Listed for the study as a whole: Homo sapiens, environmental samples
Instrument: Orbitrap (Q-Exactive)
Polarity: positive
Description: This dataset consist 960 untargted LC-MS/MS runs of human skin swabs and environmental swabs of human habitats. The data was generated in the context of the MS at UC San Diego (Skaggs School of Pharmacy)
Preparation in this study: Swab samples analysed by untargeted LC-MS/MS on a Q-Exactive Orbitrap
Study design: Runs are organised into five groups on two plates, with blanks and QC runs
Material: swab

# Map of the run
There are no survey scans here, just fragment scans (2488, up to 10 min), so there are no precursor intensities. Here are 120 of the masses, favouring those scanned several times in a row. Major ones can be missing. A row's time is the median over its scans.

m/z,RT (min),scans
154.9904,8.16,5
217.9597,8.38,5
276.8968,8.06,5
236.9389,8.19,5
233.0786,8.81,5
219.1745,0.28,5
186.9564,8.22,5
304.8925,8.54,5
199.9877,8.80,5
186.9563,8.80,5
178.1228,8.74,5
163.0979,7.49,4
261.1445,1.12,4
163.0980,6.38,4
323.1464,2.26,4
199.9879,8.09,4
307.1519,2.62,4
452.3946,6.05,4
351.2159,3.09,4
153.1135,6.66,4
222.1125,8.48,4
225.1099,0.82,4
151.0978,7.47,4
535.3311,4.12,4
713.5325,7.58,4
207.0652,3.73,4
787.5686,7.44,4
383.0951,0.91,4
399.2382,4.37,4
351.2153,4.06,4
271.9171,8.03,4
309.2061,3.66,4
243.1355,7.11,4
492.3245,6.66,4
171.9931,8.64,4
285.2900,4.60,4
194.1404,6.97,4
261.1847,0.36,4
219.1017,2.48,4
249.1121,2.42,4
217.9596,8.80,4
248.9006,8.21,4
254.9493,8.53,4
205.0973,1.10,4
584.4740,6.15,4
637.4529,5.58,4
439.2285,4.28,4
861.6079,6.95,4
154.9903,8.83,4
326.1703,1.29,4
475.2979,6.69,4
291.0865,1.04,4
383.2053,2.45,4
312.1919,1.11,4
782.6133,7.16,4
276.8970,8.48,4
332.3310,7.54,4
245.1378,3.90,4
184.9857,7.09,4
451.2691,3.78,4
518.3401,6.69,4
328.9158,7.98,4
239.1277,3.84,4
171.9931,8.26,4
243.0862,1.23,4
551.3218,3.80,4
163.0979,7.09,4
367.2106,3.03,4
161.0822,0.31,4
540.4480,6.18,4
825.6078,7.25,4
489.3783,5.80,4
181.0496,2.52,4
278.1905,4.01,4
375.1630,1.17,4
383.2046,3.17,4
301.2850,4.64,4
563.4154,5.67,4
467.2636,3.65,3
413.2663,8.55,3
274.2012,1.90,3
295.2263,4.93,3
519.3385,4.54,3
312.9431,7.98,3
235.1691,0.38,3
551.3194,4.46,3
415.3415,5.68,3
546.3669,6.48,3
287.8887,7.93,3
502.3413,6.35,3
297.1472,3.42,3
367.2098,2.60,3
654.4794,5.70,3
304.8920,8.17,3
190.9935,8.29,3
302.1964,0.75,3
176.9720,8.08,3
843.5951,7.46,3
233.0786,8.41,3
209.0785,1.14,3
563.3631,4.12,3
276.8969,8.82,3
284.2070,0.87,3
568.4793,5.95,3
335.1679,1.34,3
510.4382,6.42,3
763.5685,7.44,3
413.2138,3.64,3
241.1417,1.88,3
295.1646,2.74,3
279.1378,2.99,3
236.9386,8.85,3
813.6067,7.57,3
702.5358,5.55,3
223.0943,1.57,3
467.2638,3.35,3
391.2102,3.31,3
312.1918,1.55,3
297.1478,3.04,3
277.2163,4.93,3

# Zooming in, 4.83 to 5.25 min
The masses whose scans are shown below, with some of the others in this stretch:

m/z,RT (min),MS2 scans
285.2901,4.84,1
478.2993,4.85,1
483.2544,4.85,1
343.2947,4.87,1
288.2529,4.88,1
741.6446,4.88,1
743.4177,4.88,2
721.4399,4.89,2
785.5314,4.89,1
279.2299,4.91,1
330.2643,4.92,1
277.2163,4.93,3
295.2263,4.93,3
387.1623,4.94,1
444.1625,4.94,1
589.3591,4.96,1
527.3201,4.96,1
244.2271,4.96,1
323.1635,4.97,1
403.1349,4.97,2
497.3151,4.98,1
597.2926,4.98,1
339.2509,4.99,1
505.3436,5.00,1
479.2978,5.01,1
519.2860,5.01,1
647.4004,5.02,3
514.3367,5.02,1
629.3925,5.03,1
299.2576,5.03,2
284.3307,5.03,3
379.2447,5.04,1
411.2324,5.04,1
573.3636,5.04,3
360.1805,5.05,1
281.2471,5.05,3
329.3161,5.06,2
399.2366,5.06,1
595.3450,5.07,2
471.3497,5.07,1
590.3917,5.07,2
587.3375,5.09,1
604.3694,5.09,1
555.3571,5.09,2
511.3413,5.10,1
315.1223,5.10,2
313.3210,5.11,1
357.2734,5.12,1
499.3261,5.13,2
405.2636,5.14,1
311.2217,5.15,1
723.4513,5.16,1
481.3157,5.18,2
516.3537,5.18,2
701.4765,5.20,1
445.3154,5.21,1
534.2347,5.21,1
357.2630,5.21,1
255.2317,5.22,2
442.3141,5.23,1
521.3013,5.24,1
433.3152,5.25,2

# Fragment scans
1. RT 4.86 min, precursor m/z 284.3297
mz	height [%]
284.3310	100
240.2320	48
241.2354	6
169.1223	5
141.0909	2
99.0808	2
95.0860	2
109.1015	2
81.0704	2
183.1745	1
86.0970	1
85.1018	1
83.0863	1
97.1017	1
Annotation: Ion formula C19H42N+; adduct and structure open. This scan alone may not settle the call.

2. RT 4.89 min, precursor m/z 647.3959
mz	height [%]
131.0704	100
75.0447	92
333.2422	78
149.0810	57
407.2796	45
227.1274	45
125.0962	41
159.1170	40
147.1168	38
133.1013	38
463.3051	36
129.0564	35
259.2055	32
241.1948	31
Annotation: Small ions: 159.1170 C12H15+, 147.1168 C11H15+, 131.0704 C6H11O3+, 125.0962 C8H13O+, 75.0447 C3H7O2+. Candidate ion formulas, none certain: C40H55O7+ 0.30.

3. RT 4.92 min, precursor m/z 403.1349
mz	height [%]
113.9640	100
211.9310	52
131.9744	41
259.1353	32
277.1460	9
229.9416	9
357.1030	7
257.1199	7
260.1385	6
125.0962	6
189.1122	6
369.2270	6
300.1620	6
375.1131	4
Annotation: Reads as iron adduct ion (FeC16H31N2O4S+). This scan alone may not settle the call.

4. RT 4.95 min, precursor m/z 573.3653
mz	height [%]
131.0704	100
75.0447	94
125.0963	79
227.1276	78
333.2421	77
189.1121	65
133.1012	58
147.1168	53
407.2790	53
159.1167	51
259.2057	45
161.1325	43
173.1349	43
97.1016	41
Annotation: Small ions: 147.1168 C11H15+, 133.1012 C10H13+, 131.0704 C6H11O3+, 125.0963 C8H13O+, 75.0447 C3H7O2+. Candidate ion formulas, none certain: C30H53O10+ 0.19; C31H49N4O6+ 0.11.

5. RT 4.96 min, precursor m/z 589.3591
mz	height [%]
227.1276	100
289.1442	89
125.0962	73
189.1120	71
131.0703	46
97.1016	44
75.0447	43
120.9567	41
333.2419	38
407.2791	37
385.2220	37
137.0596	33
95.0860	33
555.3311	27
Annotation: C30H53O11+; most likely C30H52O11 as [M+H]+. No structure assigned. This scan alone may not settle the call.

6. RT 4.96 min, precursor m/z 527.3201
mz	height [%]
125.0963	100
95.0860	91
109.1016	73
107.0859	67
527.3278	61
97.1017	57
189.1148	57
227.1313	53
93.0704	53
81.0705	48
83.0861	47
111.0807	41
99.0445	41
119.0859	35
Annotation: Small ions: 125.0963 C8H13O+, 109.1016 C8H13+, 107.0859 C8H11+, 97.1017 C7H13+, 95.0860 C7H11+.

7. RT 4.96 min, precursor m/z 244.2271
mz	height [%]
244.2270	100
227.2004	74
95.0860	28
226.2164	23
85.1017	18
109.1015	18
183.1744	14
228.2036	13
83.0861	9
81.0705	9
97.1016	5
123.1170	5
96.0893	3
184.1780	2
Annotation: Losses from the precursor: NH3 to 227.2004, H2O to 226.2164. Fragments: 227.2004 C14H27O2+, 226.2164 C14H28NO+, 183.1744 C12H23O+, 109.1015 C8H13+, 95.0860 C7H11+, 85.1017 C6H13+. [M+H]+ of C14H29NO2; a weak lead is N-lauroylethanolamine, CCCCCCCCCCCC(=O)NCCO or something close to it. Likely class: Organonitrogen compounds.

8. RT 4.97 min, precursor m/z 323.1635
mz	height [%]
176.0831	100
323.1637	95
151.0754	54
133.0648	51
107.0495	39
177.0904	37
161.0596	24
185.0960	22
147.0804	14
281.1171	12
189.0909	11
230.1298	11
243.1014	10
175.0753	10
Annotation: Fragments: 151.0754 C9H11O2+, 133.0648 C9H9O+. Precursor ion composition C21H23O3+; no structure assigned.

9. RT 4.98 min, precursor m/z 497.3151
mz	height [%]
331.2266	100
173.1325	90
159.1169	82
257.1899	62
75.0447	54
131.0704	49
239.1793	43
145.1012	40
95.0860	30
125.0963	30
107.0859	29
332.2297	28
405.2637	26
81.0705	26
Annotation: Small ions: 173.1325 C13H17+, 159.1169 C12H15+, 145.1012 C11H13+, 131.0704 C6H11O3+, 75.0447 C3H7O2+. Candidate ion formulas, none certain: C26H46N2O5P+ 0.11.

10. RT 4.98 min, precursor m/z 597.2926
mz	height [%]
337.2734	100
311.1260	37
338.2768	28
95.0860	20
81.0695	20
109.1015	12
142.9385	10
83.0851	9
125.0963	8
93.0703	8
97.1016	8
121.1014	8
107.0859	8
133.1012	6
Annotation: Small ions: 125.0963 C8H13O+, 109.1015 C8H13+, 95.0860 C7H11+, 83.0851 C6H11+, 81.0695 C6H9+.

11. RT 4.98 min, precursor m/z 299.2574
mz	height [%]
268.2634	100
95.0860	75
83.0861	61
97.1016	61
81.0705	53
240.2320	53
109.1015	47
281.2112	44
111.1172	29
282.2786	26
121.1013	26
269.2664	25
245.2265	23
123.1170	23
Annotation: Losses from the precursor: 3 H2O to 245.2265. Fragment formulas: 95.0860 C7H11+, 83.0861 C6H11+. Ion formula C18H35O3+; adduct and structure open.
Chance of each structure for C18H34O3 [M+H]+:
FA 18:1+1O, CCCCCCCCC1OC1CCCCCCCC(=O)O (0.23)
none of these (0.77)

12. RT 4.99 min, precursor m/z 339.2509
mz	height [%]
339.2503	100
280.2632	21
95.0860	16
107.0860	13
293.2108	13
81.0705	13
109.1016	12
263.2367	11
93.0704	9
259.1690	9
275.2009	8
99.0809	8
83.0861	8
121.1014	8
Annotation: Small ions: 109.1016 C8H13+, 107.0860 C8H11+, 95.0860 C7H11+, 93.0704 C7H9+, 81.0705 C6H9+.

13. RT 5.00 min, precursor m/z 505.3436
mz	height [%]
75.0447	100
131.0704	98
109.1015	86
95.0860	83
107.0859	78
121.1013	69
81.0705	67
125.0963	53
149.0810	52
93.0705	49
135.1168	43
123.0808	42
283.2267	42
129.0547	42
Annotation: Candidate ion formulas, none certain: C30H50O4P+ 0.80. The first would be C30H49O4P as [M+H]+. Under C30H50O4P+: assigned ions: 125.0963 C8H13O+, 121.1013 C9H13+, 109.1015 C8H13+, 107.0859 C8H11+, 95.0860 C7H11+, 81.0705 C6H9+.

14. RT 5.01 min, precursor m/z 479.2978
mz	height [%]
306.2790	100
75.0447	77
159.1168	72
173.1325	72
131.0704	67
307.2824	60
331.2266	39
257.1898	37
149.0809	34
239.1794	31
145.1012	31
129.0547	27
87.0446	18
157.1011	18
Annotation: Best ion formula, uncertain: C25H44NaO7+. This spectrum alone may not be enough to confirm it.

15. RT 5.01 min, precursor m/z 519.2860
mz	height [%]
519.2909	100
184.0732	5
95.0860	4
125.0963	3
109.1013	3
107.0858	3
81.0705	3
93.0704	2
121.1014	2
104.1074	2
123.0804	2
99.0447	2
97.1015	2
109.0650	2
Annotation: Small ions: 125.0963 C8H13O+, 109.1013 C8H13+, 107.0858 C8H11+, 95.0860 C7H11+, 81.0705 C6H9+. Candidate ion formulas, none certain: C31H39N2O5+ 0.16.

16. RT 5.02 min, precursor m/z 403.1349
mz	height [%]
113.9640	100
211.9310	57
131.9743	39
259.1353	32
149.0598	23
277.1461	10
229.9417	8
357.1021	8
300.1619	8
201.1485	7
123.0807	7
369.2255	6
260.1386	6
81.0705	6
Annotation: Reads as iron adduct ion (FeC16H31N2O4S+). This scan alone may not settle the call.

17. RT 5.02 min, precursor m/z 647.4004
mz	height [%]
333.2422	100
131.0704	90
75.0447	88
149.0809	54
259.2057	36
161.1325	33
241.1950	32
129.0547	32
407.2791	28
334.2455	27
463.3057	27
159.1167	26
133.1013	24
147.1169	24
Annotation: Small ions: 161.1325 C12H17+, 159.1167 C12H15+, 131.0704 C6H11O3+, 129.0547 C6H9O3+, 75.0447 C3H7O2+. Candidate ion formulas, none certain: C33H59O12+ 0.64. The first would be C33H58O12 as [M+H]+.

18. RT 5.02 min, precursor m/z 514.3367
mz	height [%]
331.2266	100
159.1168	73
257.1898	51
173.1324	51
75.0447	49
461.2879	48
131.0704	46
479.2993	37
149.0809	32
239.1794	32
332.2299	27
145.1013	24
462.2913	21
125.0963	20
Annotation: Losses from the precursor: H2O + NH3 to 479.2993. Peaks explained: 257.1898 C18H25O+, 173.1324 C13H17+, 159.1168 C12H15+. C27H48NO8+; most likely C27H44O8 as [M+NH4]+. No structure assigned.

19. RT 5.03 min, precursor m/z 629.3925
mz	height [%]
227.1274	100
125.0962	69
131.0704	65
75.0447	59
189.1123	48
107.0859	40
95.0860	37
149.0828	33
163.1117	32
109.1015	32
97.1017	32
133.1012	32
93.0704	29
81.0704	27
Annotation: Small ions: 131.0704 C6H11O3+, 125.0962 C8H13O+, 107.0859 C8H11+, 95.0860 C7H11+, 75.0447 C3H7O2+. Candidate ion formulas, none certain: C33H57O11+ 0.10.

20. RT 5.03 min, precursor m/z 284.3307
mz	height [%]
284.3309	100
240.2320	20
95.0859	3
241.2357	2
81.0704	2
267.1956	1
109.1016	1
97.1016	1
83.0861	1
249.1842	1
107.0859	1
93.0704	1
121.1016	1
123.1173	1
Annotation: Best ion formula, uncertain: C19H42N+. This scan alone may not settle the call.

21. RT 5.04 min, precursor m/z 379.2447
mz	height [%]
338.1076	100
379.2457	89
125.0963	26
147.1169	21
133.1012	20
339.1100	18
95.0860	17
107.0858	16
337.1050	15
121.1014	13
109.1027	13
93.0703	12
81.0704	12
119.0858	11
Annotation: Small ions: 147.1169 C11H15+, 133.1012 C10H13+, 125.0963 C8H13O+, 107.0858 C8H11+, 95.0860 C7H11+.

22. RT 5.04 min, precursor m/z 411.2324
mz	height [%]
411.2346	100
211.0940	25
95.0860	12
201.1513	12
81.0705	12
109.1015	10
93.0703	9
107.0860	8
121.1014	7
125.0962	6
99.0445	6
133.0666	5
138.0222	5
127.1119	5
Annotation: Small ions: 109.1015 C8H13+, 107.0860 C8H11+, 95.0860 C7H11+, 93.0703 C7H9+, 81.0705 C6H9+.

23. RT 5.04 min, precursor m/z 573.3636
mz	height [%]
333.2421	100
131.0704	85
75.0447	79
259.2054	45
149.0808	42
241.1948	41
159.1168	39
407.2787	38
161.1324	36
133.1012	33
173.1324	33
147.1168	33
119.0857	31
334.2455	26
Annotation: Candidate ion formulas, none certain: C30H53O10+ 0.79. The first would be C30H52O10 as [M+H]+. Under C30H53O10+: assigned ions: 333.2421 C21H33O3+, 259.2054 C18H27O+, 131.0704 C6H11O3+, 75.0447 C3H7O2+.

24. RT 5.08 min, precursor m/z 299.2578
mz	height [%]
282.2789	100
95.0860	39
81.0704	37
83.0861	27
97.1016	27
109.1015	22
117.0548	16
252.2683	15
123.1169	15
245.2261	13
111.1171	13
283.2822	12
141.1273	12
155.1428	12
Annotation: Losses from the precursor: 3 H2O to 245.2261. Ion formula C18H35O3+; adduct and structure open. This scan alone may not settle the call.

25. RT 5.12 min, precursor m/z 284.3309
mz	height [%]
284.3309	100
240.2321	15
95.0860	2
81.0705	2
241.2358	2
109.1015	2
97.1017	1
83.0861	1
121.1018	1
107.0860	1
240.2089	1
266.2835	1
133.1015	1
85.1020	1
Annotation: Best ion formula, uncertain: C19H42N+. This scan alone may not settle the call.

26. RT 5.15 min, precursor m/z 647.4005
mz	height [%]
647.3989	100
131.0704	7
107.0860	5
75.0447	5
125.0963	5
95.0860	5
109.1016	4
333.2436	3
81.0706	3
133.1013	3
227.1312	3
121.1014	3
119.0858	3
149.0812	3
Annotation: Candidate ion formulas, none certain: C33H59O12+ 0.65. The first would be C33H58O12 as [M+H]+. Under C33H59O12+: assigned ions: 131.0704 C6H11O3+, 125.0963 C8H13O+, 109.1016 C8H13+, 107.0860 C8H11+, 95.0860 C7H11+, 75.0447 C3H7O2+.

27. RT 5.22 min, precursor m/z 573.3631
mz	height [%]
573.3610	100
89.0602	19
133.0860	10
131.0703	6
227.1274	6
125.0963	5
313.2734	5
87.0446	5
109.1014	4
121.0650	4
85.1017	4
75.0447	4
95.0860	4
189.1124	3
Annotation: Candidate ion formulas, none certain: C30H53O10+ 0.79. The first would be C30H52O10 as [M+H]+. Under C30H53O10+: assigned product ions: 133.0860 C6H13O3+, 131.0703 C6H11O3+, 89.0602 C4H9O2+.

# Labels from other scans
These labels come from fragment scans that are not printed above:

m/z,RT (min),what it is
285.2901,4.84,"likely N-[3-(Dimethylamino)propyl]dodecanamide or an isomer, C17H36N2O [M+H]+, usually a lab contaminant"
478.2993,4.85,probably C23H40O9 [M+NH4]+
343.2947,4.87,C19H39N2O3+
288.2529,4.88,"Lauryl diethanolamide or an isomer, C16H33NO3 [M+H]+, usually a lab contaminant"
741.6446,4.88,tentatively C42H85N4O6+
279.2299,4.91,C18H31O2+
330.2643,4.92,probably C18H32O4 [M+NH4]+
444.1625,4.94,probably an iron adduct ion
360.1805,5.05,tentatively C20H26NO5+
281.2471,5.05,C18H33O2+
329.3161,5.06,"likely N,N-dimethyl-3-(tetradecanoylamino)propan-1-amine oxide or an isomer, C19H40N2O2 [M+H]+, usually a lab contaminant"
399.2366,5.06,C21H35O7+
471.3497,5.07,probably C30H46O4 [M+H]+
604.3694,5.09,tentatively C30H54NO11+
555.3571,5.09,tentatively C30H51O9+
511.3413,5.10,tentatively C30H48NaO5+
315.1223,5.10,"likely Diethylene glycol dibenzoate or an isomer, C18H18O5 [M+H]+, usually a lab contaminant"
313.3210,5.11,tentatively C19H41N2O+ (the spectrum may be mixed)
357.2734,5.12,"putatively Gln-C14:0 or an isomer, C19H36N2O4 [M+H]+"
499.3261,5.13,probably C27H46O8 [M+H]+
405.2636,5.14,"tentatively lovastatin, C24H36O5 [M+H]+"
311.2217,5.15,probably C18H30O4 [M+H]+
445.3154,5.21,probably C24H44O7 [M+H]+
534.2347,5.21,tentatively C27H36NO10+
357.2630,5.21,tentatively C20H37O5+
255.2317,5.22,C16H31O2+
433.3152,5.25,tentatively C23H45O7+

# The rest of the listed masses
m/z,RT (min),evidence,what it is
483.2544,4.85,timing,probably [M+Na]+ of the molecule that gives 478.2993 (C23H40O9)
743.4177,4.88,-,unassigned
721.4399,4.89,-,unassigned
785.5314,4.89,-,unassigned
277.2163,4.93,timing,probably [M+H-2H2O]+ of the molecule that gives 330.2643 (C18H32O4)
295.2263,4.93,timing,probably [M+H-H2O]+ of the molecule that gives 330.2643 (C18H32O4)
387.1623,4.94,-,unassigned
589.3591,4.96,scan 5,probably C30H52O11 [M+H]+
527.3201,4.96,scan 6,unassigned
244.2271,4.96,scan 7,"tentatively N-lauroylethanolamine or an isomer, C14H29NO2 [M+H]+"
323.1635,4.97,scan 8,C21H23O3+
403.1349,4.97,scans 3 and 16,probably an iron adduct ion
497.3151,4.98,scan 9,unassigned
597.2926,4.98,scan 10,unassigned
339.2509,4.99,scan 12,unassigned
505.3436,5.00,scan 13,unassigned
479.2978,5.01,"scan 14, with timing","tentatively C25H44NaO7+, though it may just be [M+H-H2O]+ of the molecule that gives 514.3367 (C27H44O8)"
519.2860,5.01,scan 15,unassigned
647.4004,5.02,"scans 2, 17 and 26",unassigned
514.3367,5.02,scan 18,probably C27H44O8 [M+NH4]+
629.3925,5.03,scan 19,unassigned
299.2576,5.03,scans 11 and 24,C18H35O3+
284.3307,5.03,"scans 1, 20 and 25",probably C19H42N+
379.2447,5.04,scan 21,unassigned
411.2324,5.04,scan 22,unassigned
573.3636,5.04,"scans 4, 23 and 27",unassigned
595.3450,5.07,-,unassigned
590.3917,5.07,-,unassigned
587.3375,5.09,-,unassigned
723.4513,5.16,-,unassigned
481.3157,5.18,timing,probably [M+H-H2O]+ of the molecule that gives 499.3261 (C27H46O8)
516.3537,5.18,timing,probably [M+NH4]+ of the molecule that gives 499.3261 (C27H46O8)
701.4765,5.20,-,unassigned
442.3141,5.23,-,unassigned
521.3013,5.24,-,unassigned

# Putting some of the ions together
- At 4.85 min, 2 masses probably come from one molecule, C23H40O9: 478.2993 [M+NH4]+ and 483.2544 [M+Na]+.
- At 4.92 min, 3 masses probably come from one molecule, C18H32O4: 330.2643 [M+NH4]+, 295.2263 [M+H-H2O]+ and 277.2163 [M+H-2H2O]+.
- At 5.13 min, 3 masses probably come from one molecule, C27H46O8: 499.3261 [M+H]+, 516.3537 [M+NH4]+ and 481.3157 [M+H-H2O]+.